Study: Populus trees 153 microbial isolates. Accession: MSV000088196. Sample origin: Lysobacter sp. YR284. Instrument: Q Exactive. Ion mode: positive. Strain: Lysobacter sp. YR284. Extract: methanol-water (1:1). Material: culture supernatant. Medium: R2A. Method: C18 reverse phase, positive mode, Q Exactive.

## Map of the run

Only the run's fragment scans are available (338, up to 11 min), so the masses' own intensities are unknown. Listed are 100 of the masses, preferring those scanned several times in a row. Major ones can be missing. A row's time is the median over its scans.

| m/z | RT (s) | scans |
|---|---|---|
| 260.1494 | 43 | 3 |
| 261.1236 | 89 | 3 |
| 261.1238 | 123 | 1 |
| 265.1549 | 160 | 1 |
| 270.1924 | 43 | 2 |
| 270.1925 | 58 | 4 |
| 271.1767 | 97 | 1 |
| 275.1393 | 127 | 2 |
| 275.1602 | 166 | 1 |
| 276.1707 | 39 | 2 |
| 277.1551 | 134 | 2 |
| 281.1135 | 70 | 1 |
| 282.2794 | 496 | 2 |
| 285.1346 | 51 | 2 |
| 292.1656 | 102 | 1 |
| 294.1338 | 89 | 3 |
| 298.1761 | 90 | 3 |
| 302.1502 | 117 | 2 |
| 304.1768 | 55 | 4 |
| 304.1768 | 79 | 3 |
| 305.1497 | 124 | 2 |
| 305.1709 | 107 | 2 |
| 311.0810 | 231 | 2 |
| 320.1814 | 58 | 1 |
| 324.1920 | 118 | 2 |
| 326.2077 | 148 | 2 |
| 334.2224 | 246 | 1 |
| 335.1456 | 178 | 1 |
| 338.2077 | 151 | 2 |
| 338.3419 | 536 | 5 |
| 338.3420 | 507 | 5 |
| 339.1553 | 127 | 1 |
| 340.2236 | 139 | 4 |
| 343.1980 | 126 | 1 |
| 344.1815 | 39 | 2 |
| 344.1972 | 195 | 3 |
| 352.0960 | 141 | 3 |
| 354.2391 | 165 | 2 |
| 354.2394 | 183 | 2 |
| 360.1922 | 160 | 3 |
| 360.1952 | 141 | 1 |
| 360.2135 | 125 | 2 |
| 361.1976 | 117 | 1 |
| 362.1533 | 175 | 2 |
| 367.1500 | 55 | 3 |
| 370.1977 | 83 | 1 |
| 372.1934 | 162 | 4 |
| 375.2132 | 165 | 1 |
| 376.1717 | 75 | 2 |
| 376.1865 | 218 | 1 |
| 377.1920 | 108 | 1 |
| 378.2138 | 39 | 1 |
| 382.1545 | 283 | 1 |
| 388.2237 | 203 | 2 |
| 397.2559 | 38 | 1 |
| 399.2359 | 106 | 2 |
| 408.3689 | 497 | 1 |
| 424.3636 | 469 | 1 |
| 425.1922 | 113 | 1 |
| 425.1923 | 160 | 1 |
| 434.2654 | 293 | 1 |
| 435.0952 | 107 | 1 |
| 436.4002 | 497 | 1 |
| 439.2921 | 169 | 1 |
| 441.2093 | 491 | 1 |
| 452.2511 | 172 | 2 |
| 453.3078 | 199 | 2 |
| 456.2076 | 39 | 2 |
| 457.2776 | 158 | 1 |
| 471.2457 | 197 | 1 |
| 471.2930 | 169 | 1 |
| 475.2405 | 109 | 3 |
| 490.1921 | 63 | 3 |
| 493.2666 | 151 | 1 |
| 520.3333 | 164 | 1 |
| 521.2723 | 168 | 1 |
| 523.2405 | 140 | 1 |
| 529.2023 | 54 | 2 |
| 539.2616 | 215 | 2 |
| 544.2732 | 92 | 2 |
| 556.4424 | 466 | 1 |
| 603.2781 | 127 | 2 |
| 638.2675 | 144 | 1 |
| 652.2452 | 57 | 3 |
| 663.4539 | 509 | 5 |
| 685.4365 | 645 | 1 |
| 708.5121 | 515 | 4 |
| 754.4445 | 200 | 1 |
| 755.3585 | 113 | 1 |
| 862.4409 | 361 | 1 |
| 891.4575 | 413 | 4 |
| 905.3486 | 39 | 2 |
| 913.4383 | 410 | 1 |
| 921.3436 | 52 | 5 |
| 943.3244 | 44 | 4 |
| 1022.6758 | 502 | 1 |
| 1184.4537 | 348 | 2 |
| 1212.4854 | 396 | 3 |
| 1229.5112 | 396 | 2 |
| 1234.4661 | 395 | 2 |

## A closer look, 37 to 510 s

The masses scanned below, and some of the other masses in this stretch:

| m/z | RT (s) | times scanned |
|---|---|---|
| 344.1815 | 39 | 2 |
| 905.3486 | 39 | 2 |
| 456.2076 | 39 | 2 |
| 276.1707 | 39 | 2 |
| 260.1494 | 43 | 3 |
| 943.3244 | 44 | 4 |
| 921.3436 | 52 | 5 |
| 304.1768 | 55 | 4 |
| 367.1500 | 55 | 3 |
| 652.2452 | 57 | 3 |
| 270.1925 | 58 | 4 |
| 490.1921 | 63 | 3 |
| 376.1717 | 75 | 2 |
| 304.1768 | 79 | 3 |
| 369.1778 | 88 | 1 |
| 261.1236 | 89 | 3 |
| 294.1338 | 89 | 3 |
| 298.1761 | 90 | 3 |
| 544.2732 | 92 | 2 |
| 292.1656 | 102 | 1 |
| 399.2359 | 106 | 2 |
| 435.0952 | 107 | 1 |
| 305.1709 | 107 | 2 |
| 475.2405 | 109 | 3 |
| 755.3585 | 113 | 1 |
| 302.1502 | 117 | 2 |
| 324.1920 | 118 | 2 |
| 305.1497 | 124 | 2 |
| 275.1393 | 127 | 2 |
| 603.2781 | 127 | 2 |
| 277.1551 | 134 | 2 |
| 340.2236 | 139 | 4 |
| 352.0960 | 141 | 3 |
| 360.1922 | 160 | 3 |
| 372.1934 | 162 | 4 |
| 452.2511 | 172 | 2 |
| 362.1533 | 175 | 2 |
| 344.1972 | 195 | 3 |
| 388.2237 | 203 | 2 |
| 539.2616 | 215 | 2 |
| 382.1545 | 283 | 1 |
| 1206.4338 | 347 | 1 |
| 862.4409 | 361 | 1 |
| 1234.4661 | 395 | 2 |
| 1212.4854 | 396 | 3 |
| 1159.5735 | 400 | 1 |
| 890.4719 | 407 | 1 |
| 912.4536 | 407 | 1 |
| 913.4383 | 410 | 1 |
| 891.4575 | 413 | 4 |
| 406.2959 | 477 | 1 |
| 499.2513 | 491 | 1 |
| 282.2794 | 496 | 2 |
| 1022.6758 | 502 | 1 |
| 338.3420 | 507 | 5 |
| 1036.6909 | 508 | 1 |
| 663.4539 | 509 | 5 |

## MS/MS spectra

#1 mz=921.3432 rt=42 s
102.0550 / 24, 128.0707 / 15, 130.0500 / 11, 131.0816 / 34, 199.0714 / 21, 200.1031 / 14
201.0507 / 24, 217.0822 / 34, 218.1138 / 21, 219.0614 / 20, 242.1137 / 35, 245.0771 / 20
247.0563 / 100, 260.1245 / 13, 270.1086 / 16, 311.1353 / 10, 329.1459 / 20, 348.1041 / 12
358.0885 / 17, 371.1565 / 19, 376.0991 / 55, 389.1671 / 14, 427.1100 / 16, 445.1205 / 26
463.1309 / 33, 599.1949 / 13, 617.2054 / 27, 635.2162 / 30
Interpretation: By mass alone: 131.0816 C5H11N2O2+, 130.0500 C5H8NO3+, 128.0707 C6H10NO2+, 102.0550 C4H8NO2+.

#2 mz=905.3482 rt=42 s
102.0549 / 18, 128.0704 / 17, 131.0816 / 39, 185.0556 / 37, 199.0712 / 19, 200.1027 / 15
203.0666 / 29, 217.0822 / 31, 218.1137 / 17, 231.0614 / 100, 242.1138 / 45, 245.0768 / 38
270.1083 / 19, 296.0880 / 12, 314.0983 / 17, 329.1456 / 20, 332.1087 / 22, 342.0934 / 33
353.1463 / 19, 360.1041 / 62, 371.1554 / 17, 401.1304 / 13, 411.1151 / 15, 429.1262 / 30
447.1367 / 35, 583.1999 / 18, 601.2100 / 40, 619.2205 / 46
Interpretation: By mass alone: 131.0816 C5H11N2O2+, 128.0704 C6H10NO2+, 102.0549 C4H8NO2+.

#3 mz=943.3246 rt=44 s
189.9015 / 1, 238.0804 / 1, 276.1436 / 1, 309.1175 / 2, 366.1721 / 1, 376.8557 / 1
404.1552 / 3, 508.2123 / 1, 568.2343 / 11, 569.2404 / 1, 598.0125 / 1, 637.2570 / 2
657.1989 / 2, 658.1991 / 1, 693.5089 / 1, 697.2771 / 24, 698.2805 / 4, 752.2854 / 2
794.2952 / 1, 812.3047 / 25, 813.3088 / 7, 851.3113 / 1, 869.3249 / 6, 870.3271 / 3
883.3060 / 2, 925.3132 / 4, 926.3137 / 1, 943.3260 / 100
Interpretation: Neutral losses: H2O to 925.3132, C2H2O3 to 869.3249.

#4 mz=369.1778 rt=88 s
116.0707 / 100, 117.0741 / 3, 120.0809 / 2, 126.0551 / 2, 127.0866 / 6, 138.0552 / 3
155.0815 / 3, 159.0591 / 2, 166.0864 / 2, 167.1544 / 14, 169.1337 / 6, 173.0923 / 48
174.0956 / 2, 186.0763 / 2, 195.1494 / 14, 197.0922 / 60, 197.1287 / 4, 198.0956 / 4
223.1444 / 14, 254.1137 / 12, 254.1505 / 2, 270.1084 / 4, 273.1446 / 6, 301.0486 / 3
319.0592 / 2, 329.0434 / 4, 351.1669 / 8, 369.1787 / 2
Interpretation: Tentative composition C16H25N4O6+. Confidence 0.85.
Fragment ions: 369.1787 C16H25N4O6+ precursor | 351.1669 C16H23N4O5+ (H2O lost) | 273.1446 C12H21N2O5+ (C4H4N2O lost) | 270.1084 C11H16N3O5+ (C5H9NO lost) | 254.1137 C11H16N3O4+ | 223.1444 C12H19N2O2+ | 197.0922 C9H13N2O3+ | 195.1494 C11H19N2O+ | 173.0923 C7H13N2O3+ | 169.1337 C9H17N2O+ | 167.1544 C10H19N2+ | 127.0866 C6H11N2O+ | 116.0707 C5H10NO2+

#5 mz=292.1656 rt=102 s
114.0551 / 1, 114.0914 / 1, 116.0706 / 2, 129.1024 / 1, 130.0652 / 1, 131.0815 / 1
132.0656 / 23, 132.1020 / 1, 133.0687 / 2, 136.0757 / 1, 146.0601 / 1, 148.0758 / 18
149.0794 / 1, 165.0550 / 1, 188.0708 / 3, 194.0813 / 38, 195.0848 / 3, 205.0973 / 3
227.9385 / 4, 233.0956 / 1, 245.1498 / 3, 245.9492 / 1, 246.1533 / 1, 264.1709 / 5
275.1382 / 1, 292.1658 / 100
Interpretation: Neutral losses: CO to 264.1709. Ranked ion formulas (unconfirmed): C15H22N3O3+, score 0.89. Assuming C15H22N3O3+: fragments: 264.1709 C14H22N3O2+, 205.0973 C11H13N2O2+, 194.0813 C10H12NO3+, 188.0708 C11H10NO2+, 148.0758 C9H10NO+, 132.0656 C5H10NO3+, 116.0706 C5H10NO2+.

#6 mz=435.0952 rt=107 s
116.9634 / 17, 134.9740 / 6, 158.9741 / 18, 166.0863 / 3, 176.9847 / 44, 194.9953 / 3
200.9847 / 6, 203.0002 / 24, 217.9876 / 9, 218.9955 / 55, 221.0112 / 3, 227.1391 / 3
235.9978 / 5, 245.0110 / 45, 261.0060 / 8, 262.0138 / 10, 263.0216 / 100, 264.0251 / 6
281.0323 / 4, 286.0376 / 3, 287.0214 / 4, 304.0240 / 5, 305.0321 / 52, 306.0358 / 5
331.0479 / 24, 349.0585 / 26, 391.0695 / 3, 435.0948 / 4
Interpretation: Likely metal adduct ion. Confidence 0.53.

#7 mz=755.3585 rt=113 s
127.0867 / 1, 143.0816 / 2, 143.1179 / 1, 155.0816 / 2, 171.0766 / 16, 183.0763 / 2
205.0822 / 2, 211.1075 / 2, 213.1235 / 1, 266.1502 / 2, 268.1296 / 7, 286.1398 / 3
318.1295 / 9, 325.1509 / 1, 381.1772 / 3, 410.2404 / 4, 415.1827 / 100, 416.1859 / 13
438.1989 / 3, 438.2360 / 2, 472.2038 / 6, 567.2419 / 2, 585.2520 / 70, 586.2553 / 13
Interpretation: Tentative composition C32H51N8O13+. Confidence 0.68.
Fragment ions: 585.2520 C24H37N6O11+ | 318.1295 C12H20N3O7+ | 268.1296 C12H18N3O4+ | 171.0766 C7H11N2O3+

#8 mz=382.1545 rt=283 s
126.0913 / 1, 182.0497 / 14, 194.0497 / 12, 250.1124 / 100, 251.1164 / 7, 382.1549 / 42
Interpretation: [M+H]+ of C16H23N5O4S, probably CSc1nc(NCC=C(C)C)c2ncn(C3OC(CO)C(O)C3O)c2n1. Confidence 0.74. Likely class: Purine nucleosides.
Fragment ions: 382.1549 C16H24N5O4S+ precursor | 250.1124 C11H16N5S+ from *n1cnc2c(NCC=C(C)C)nc(SC)nc21 | 194.0497 C7H8N5S+ | 182.0497 C6H8N5S+
Ranked candidates for C16H23N5O4S [M+H]+: CSc1nc(NCC=C(C)C)c2ncn(C3OC(CO)C(O)C3O)c2n1: 0.74 | not listed: 0.26

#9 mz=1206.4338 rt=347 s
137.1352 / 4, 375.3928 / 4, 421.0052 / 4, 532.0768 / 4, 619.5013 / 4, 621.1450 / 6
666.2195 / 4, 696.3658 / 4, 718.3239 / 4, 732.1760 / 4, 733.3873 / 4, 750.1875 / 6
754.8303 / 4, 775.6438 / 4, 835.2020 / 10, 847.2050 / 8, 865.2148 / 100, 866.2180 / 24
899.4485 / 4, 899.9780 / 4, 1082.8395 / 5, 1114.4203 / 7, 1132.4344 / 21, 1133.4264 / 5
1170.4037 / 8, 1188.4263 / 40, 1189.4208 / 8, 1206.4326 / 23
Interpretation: Neutral losses: H2O to 1188.4263, C2H2O3 to 1132.4344.

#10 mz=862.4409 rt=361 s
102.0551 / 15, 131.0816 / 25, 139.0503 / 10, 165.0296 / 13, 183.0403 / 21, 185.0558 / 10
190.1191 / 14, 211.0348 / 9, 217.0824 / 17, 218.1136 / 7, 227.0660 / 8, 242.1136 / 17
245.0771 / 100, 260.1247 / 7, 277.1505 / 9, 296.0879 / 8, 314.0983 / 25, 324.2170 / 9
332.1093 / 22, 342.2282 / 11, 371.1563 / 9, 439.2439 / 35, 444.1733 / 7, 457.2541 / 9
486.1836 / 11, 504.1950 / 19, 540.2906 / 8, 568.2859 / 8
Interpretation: By mass alone: 139.0503 C6H7N2O2+, 131.0816 C5H11N2O2+, 102.0551 C4H8NO2+.

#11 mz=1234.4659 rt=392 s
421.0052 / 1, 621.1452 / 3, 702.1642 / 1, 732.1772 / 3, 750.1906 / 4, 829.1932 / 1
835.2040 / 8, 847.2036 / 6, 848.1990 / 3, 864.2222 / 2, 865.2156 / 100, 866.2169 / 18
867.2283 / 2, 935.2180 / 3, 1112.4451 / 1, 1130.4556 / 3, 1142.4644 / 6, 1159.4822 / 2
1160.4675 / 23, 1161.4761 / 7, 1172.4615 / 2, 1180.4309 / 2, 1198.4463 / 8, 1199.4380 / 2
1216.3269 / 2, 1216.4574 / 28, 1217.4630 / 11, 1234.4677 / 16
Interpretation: Neutral losses: H2O to 1216.4574, C2H2O3 to 1160.4675.

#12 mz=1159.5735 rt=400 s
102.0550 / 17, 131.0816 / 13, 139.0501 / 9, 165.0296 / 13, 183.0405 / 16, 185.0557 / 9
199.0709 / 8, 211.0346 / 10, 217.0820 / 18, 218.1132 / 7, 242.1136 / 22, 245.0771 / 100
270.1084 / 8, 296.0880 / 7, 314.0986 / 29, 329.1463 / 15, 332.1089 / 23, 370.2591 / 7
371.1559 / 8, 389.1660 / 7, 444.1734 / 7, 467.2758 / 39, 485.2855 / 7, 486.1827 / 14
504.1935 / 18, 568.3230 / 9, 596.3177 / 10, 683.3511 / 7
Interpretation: By mass alone: 139.0501 C6H7N2O2+, 131.0816 C5H11N2O2+, 102.0550 C4H8NO2+.

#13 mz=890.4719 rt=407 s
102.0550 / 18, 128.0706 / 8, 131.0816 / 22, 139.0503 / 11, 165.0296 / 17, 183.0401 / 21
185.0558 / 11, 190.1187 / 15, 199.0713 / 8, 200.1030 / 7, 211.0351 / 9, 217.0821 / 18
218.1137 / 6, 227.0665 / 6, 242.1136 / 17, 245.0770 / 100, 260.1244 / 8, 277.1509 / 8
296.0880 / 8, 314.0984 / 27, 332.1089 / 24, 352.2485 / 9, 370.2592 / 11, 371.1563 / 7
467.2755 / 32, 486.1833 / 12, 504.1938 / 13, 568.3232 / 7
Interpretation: Tentative composition C39H68N7O16+. Confidence 0.59.
Fragment ions: 568.3232 C28H46N3O9+ | 332.1089 C12H18N3O8+ | 314.0984 C12H16N3O7+ | 296.0880 C12H14N3O6+ | 277.1509 C10H21N4O5+ | 260.1244 C10H18N3O5+ | 245.0770 C9H13N2O6+ | 242.1136 C10H16N3O4+ | 227.0665 C9H11N2O5+ | 218.1137 C8H16N3O4+ | 217.0821 C8H13N2O5+ | 211.0351 C8H7N2O5+ | 200.1030 C8H14N3O3+ | 199.0713 C8H11N2O4+ | 190.1187 C7H16N3O3+ | 185.0558 C7H9N2O4+ | 183.0401 C7H7N2O4+ | 165.0296 C7H5N2O3+ | 139.0503 C6H7N2O2+ | 131.0816 C5H11N2O2+ | 128.0706 C6H10NO2+ | 102.0550 C4H8NO2+

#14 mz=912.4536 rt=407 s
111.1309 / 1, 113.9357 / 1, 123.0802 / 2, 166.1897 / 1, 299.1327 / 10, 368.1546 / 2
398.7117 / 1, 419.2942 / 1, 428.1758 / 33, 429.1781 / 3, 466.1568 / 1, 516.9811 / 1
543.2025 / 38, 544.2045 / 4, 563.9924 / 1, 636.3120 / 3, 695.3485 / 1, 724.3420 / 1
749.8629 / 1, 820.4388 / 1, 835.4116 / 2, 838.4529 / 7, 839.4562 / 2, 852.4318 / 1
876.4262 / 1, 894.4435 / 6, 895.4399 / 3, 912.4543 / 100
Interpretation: Neutral losses: H2O to 894.4435, C2H2O3 to 838.4529. By mass alone: 123.0802 C8H11O+.

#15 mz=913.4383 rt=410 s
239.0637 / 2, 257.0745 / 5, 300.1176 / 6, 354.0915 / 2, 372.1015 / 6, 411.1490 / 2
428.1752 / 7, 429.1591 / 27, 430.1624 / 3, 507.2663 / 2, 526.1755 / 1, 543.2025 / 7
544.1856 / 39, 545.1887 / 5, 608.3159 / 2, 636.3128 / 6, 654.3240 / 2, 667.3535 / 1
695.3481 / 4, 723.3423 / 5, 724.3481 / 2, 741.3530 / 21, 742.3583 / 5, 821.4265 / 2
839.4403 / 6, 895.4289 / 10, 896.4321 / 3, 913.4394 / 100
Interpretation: Neutral losses: H2O to 895.4289, C2H2O3 to 839.4403.

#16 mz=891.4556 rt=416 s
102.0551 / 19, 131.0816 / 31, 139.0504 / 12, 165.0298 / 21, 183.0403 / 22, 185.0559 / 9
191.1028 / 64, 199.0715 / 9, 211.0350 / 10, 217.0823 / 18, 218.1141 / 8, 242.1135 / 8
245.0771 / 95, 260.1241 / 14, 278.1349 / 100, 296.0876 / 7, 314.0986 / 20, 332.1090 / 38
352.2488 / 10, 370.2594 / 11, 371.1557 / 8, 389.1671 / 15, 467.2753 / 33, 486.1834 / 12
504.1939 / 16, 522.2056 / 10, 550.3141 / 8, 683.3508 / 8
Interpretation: By mass alone: 139.0504 C6H7N2O2+, 131.0816 C5H11N2O2+, 102.0551 C4H8NO2+.

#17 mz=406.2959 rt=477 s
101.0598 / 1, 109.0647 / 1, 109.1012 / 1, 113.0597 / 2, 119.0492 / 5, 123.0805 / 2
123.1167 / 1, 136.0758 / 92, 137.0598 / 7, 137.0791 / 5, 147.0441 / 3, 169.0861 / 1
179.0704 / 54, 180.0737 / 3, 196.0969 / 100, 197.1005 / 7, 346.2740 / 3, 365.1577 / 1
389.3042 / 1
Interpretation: [M+H]+ of C24H39NO4; probably methyl 3-(4-hydroxyphenyl)-2-(tetradecanoylamino)propanoate, CCCCCCCCCCCCCC(=O)NC(Cc1ccc(O)cc1)C(=O)OC or a near isomer. Confidence 0.72. Likely class: Carboxylic acids and derivatives.
Fragment ions: 196.0969 C10H14NO3+ | 179.0704 C10H11O3+ | 137.0598 C8H9O2+ | 136.0758 C8H10NO+ | 119.0492 C8H7O+

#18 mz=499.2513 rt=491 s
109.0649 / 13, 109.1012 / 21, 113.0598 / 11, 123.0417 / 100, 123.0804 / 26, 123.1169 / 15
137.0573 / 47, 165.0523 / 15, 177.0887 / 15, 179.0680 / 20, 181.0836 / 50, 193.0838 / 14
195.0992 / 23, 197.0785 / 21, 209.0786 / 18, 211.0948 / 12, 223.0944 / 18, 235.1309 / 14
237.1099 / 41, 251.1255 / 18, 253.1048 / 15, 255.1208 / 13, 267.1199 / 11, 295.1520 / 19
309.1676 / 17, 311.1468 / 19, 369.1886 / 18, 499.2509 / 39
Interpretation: Ion C23H40NaO10+, likely [M+Na]+ of C23H40O10; structure open. This scan alone may not settle the call. Confidence 0.71.
Fragment ions: 499.2509 C23H40NaO10+ precursor | 369.1886 C17H30NaO7+ | 311.1468 C14H24NaO6+ | 309.1676 C15H26NaO5+ | 295.1520 C14H24NaO5+ | 267.1199 C12H20NaO5+ | 255.1208 C11H20NaO5+ | 253.1048 C11H18NaO5+ | 251.1255 C12H20NaO4+ | 237.1099 C11H18NaO4+ | 235.1309 C12H20NaO3+ | 223.0944 C10H16NaO4+ | 211.0948 C9H16NaO4+ | 209.0786 C9H14NaO4+ | 197.0785 C8H14NaO4+ | 195.0992 C9H16NaO3+ | 193.0838 C9H14NaO3+ | 181.0836 C8H14NaO3+ | 179.0680 C8H12NaO3+ | 177.0887 C9H14NaO2+ | 165.0523 C7H10NaO3+ | 137.0573 C6H10NaO2+ | 123.1169 C9H15+ | 123.0804 C8H11O+ | 123.0417 C5H8NaO2+ | 113.0598 C6H9O2+ | 109.1012 C8H13+ | 109.0649 C7H9O+

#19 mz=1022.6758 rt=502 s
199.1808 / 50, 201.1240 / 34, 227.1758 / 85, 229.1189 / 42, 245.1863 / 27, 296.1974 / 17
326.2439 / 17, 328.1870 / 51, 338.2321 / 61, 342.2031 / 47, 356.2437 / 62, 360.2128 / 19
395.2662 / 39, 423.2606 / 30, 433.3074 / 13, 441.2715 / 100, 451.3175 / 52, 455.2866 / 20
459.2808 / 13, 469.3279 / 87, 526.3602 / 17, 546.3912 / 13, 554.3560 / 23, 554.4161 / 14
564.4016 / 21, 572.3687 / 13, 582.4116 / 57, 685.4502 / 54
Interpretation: Tentatively [Leu4]Surfactin, CC(C)CCCCCCCC1CC(=O)NC(CCC(=O)O)C(=O)NC(CC(C)C)C(=O)NC(CC(C)C)C(=O)NC(CC(C)C)C(=O)NC(CC(=O)O)C(=O)NC(CC(C)C)C(=O)NC(CC(C)C)C(=O)O1 or a related isomer (C52H91N7O13, [M+H]+). Confidence 0.51. Likely class: Peptidomimetics. This scan alone may not settle the call.
Fragment ions: 572.3687 C32H50N3O6+ | 395.2662 C20H35N4O4+ | 360.2128 C16H30N3O6+ | 338.2321 C19H32NO4+ | 326.2439 C17H32N3O3+ | 296.1974 C15H26N3O3+ | 245.1863 C12H25N2O3+ | 227.1758 C12H23N2O2+ | 201.1240 C9H17N2O3+ | 199.1808 C11H23N2O+

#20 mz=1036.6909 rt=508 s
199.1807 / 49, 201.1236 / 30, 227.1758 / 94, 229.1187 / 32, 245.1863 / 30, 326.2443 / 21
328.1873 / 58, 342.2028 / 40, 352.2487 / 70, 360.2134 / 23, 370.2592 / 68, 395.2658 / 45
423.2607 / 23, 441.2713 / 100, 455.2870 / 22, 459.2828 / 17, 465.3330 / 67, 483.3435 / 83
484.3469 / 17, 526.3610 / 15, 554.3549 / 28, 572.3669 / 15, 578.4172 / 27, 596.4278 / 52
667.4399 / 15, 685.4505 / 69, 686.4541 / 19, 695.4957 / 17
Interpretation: Ion C53H94N7O13+, likely [M+H]+ of C53H93N7O13; structure open. Confidence 0.99.
Fragment ions: 459.2828 C21H39N4O7+ | 326.2443 C17H32N3O3+ | 245.1863 C12H25N2O3+ | 229.1187 C10H17N2O4+ | 227.1758 C12H23N2O2+ | 201.1236 C9H17N2O3+ | 199.1807 C11H23N2O+
Ranked candidates for C53H93N7O13 [M+H]+: Surfactin C, CC(C)CCCCCCCCCC1CC(O)=NC(CCC(=O)O)C(O)=NC(CC(C)C)C(O)=NC(CC(C)C)C(O)=NC(C(C)C)C(O)=NC(CC(=O)O)C(O)=NC(CC(C)C)C(O)=NC(CC(C)C)C(=O)O1: 0.11 | CCCCCCCCCCCCC1CC(=O)NC(CCC(=O)O)C(=O)NC(CC(C)C)C(=O)NC(CC(C)C)C(=O)NC(C(C)C)C(=O)NC(CC(=O)O)C(=O)NC(CC(C)C)C(=O)NC(CC(C)C)C(=O)O1: 0.11 | CCC(C)CCCCCCCCC1CC(O)=NC(CCC(=O)O)C(O)=NC(CC(C)C)C(O)=NC(CC(C)C)C(O)=NC(C(C)C)C(O)=NC(CC(=O)O)C(O)=NC(CC(C)C)C(O)=NC(CC(C)C)C(=O)O1: 0.06 | CC(C)CCCCCCCCCCC1OC(=O)C(CC(C)C)NC(=O)C(CC(C)C)NC(=O)C(CC(=O)O)NC(=O)C(C(C)C)NC(=O)C(CC(C)C)NC(=O)C(CC(C)C)NC(=O)C(CCC(=O)O)NC1=O: 0.04 | not listed: 0.68

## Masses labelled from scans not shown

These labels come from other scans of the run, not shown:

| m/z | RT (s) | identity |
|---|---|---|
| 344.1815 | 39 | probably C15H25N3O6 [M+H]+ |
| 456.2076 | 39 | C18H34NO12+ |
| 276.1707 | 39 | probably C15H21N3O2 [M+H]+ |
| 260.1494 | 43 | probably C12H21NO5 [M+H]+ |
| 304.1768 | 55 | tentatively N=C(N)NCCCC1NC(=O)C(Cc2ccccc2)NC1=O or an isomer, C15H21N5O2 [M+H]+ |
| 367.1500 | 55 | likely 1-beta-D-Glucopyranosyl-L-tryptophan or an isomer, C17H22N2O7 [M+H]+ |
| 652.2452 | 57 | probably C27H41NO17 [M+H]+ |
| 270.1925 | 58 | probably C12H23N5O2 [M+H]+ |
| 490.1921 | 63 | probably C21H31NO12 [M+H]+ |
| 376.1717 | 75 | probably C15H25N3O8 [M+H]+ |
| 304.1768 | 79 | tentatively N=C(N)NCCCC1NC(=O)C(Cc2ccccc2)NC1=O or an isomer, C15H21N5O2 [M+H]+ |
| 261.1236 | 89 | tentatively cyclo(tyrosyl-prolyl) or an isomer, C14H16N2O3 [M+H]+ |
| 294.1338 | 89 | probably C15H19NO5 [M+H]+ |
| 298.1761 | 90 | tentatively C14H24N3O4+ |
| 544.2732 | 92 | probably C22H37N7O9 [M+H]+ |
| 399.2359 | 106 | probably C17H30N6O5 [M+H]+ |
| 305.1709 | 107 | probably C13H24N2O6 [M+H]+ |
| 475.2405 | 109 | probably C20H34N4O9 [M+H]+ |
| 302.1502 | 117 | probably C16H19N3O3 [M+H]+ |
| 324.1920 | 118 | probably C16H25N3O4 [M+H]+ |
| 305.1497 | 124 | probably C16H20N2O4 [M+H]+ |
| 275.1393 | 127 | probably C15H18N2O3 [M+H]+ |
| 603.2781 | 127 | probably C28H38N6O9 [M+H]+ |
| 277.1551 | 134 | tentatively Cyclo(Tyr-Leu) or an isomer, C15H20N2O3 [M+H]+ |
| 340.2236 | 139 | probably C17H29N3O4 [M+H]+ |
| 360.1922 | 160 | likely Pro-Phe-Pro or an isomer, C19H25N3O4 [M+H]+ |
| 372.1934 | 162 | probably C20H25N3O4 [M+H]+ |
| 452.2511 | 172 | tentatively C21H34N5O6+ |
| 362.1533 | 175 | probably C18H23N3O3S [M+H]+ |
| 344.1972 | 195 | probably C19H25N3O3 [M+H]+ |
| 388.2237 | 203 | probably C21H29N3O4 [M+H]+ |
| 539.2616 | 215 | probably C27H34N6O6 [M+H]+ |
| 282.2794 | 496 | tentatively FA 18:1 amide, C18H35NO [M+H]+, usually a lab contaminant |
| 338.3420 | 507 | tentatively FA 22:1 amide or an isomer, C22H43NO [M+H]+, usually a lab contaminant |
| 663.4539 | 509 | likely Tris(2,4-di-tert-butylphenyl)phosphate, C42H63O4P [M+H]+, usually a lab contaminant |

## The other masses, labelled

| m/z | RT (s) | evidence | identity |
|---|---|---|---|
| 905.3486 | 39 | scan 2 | no label |
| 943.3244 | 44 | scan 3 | no label |
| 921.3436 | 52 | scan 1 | no label |
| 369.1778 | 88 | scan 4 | tentatively C16H25N4O6+ |
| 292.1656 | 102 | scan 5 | no label |
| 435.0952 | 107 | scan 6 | probably a metal adduct ion |
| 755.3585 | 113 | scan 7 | tentatively C32H51N8O13+ |
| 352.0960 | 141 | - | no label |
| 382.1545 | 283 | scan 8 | likely CSc1nc(NCC=C(C)C)c2ncn(C3OC(CO)C(O)C3O)c2n1, C16H23N5O4S [M+H]+ |
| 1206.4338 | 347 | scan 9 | no label |
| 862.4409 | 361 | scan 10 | no label |
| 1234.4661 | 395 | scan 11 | no label |
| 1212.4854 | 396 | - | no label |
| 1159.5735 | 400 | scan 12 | no label |
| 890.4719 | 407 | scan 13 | tentatively C39H68N7O16+ |
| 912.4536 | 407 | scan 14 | no label |
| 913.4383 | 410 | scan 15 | no label |
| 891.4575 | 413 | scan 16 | no label |
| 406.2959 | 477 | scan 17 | likely methyl 3-(4-hydroxyphenyl)-2-(tetradecanoylamino)propanoate or an isomer, C24H39NO4 [M+H]+ |
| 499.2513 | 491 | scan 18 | probably C23H40O10 [M+Na]+ |
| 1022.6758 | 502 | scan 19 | tentatively [Leu4]Surfactin or an isomer, C52H91N7O13 [M+H]+ |
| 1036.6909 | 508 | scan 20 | probably C53H93N7O13 [M+H]+ |